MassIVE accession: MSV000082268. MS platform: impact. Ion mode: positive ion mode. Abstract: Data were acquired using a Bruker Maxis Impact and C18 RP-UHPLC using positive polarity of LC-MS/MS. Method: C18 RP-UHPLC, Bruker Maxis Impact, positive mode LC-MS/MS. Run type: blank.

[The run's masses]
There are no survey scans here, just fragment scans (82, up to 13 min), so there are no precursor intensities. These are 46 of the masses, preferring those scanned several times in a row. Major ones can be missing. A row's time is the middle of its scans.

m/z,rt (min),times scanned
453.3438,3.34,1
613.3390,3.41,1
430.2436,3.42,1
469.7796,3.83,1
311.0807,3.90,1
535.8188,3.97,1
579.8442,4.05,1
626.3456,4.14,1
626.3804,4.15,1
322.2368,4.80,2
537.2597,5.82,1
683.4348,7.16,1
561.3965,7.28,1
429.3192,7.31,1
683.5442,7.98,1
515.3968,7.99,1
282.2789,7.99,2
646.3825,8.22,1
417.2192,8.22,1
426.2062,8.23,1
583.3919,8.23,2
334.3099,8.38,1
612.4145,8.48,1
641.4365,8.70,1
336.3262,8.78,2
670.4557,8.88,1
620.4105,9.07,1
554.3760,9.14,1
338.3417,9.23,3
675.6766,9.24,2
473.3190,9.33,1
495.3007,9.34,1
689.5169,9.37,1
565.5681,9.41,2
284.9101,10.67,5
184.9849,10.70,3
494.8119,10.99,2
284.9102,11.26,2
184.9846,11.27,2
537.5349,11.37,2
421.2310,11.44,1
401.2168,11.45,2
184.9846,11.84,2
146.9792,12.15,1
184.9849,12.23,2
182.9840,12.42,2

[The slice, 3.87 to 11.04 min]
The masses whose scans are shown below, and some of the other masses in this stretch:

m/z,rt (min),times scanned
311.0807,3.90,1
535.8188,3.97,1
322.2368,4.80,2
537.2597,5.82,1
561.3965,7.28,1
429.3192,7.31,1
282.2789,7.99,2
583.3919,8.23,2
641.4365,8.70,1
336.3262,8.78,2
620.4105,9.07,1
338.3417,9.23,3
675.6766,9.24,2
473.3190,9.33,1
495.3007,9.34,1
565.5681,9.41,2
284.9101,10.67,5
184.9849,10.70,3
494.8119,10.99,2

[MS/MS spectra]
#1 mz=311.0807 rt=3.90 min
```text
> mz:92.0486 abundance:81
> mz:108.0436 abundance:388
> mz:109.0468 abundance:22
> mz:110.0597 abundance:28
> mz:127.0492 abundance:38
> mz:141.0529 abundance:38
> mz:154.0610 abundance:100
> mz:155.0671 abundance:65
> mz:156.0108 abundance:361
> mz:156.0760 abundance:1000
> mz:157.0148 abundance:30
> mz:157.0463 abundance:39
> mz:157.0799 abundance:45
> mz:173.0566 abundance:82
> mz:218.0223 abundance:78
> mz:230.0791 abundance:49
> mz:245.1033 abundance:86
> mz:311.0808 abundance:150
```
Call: [M+H]+ of C12H14N4O4S, probably Sulfadimethoxine, COc1cc(NS(=O)(=O)c2ccc(N)cc2)nc(OC)n1. Class: Benzene and substituted derivatives.
Annotated peaks:
  311.0808 = C12H15N4O4S+ (precursor)
  245.1033 = C12H13N4O2+ loss of H2O2S
  218.0223 = C6H8N3O4S+ loss of C6H7N
  173.0566 = C6H9N2O4+
  156.0760 = C6H10N3O2+
  156.0108 = C6H6NO2S+
  154.0610 = C6H8N3O2+
  108.0436 = C6H6NO+
  92.0486 = C6H6N+
Ranked candidates for C12H14N4O4S [M+H]+:
  0.79 Sulfadimethoxine, COc1cc(NS(=O)(=O)c2ccc(N)cc2)nc(OC)n1
  0.09 sulphamoprine, COc1cc(OC)nc(NS(=O)(=O)c2ccc(N)cc2)n1
  0.05 Sulfadoxine, COc1ncnc(NS(=O)(=O)c2ccc(N)cc2)c1OC
  0.07 not listed

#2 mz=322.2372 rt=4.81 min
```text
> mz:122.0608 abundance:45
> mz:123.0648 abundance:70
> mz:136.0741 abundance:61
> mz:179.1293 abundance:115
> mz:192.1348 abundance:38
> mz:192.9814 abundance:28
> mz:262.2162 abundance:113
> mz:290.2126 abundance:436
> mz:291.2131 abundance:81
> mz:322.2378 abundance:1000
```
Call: Tentatively methyl 12-(5-hydroxy-6-methyl-2-pyridinyl)dodecanoate, COC(=O)CCCCCCCCCCCc1ccc(O)c(C)n1 or a related isomer (C19H31NO3, [M+H]+).
Annotated peaks:
  322.2378 = C19H32NO3+ (precursor)
  290.2126 = C18H28NO2+ loss of CH4O
  262.2162 = C17H28NO+ loss of C2H4O2
  179.1293 = C11H17NO+•
  122.0608 = C7H8NO+
Ranked candidates for C19H31NO3 [M+H]+:
  0.27 methyl 12-(5-hydroxy-6-methyl-2-pyridinyl)dodecanoate, COC(=O)CCCCCCCCCCCc1ccc(O)c(C)n1
  0.73 not listed

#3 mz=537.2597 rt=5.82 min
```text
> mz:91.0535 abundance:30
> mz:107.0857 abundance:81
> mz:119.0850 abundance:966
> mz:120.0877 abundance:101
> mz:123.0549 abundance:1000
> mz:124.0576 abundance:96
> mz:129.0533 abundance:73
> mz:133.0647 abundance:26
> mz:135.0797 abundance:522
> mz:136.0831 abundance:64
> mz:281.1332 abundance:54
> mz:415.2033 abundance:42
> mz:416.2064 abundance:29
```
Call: By mass alone: 119.0850 C9H11+, 107.0857 C8H11+.

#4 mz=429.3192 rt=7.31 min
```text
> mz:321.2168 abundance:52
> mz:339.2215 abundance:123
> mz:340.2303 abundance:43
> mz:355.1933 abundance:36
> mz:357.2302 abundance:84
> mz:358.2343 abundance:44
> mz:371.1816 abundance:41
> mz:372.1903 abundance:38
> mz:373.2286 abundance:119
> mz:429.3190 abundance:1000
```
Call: Tentative composition C24H45O6+. This scan alone may not settle the call.

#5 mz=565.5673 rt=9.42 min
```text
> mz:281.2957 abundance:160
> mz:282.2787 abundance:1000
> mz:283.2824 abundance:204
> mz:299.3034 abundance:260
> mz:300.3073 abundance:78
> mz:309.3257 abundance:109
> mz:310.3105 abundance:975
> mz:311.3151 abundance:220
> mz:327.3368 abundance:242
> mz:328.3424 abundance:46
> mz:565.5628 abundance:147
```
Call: Likely N-[2-(hexadecanoylamino)ethyl]octadecanamide, CCCCCCCCCCCCCCCCCC(=O)NCCNC(=O)CCCCCCCCCCCCCCC or a close isomer (C36H72N2O2, [M+H]+). Class: Fatty Acyls.
Annotated peaks:
  565.5628 = C36H73N2O2+ (precursor)
  327.3368 = C20H43N2O+
  310.3105 = C20H40NO+
  309.3257 = C20H41N2+
  299.3034 = C18H39N2O+
  282.2787 = C18H36NO+
  281.2957 = C18H37N2+

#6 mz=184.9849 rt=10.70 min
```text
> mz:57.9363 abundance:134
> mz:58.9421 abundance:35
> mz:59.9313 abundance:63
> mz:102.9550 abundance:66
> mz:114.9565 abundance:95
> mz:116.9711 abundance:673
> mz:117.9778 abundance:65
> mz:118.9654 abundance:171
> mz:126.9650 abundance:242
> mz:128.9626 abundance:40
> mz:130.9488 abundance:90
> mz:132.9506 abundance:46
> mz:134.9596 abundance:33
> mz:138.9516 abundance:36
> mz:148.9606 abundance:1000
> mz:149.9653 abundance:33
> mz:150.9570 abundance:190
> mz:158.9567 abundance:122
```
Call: Likely inorganic or metal-containing ion.

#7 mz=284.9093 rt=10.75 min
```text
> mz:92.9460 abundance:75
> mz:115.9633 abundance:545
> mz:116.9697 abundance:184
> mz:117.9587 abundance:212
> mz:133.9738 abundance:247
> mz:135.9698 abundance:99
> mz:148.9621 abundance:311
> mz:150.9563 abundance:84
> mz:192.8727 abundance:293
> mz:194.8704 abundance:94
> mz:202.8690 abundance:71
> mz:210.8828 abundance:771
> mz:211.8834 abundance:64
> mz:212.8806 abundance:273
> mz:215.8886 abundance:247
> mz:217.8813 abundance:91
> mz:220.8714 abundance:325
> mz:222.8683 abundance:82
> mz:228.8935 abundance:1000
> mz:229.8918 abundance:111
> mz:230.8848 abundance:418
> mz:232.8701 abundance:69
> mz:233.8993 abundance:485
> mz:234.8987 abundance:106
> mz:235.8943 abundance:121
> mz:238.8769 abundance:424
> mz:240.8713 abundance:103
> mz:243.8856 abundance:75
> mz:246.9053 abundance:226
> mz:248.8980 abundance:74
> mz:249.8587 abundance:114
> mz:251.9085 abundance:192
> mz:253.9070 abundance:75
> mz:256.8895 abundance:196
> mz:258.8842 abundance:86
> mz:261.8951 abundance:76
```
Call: Likely inorganic or metal-containing ion.

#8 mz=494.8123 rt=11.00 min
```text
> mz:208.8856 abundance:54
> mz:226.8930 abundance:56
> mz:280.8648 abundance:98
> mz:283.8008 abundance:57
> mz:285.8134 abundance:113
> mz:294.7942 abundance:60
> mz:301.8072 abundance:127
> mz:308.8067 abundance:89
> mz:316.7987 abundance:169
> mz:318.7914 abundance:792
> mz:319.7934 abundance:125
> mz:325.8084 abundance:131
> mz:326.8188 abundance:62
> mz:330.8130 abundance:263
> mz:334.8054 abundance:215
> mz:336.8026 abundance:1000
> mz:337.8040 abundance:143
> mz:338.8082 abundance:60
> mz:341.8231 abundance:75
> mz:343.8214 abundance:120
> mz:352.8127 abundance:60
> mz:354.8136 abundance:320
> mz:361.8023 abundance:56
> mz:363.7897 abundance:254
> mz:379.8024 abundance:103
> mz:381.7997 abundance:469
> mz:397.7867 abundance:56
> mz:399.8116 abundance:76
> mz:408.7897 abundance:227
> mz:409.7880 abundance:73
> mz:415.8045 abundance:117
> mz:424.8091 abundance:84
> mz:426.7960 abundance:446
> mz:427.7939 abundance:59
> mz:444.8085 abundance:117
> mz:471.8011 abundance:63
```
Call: Likely inorganic or metal-containing ion.

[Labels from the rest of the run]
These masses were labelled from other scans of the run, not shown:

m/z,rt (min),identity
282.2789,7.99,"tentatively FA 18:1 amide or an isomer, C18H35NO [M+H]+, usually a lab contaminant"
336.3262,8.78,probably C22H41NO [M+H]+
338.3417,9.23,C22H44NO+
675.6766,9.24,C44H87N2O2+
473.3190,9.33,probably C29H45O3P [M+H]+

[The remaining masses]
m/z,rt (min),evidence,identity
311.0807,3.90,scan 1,"likely Sulfadimethoxine, C12H14N4O4S [M+H]+, often an added standard"
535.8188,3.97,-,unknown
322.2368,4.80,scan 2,"tentatively methyl 12-(5-hydroxy-6-methyl-2-pyridinyl)dodecanoate or an isomer, C19H31NO3 [M+H]+"
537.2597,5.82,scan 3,unknown
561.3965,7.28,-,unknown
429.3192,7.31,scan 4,tentatively C24H45O6+
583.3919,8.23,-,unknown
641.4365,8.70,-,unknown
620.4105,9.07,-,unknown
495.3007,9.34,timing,probably [M+Na]+ of the molecule that gives 473.3190 (C29H45O3P)
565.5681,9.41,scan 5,"likely N-[2-(hexadecanoylamino)ethyl]octadecanamide or an isomer, C36H72N2O2 [M+H]+, usually a lab contaminant"
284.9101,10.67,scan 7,probably an inorganic or metal-containing ion
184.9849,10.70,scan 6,probably an inorganic or metal-containing ion
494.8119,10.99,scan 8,probably an inorganic or metal-containing ion

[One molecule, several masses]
- At 9.33 min, 2 masses probably come from one molecule, C29H45O3P: 473.3190 [M+H]+ and 495.3007 [M+Na]+.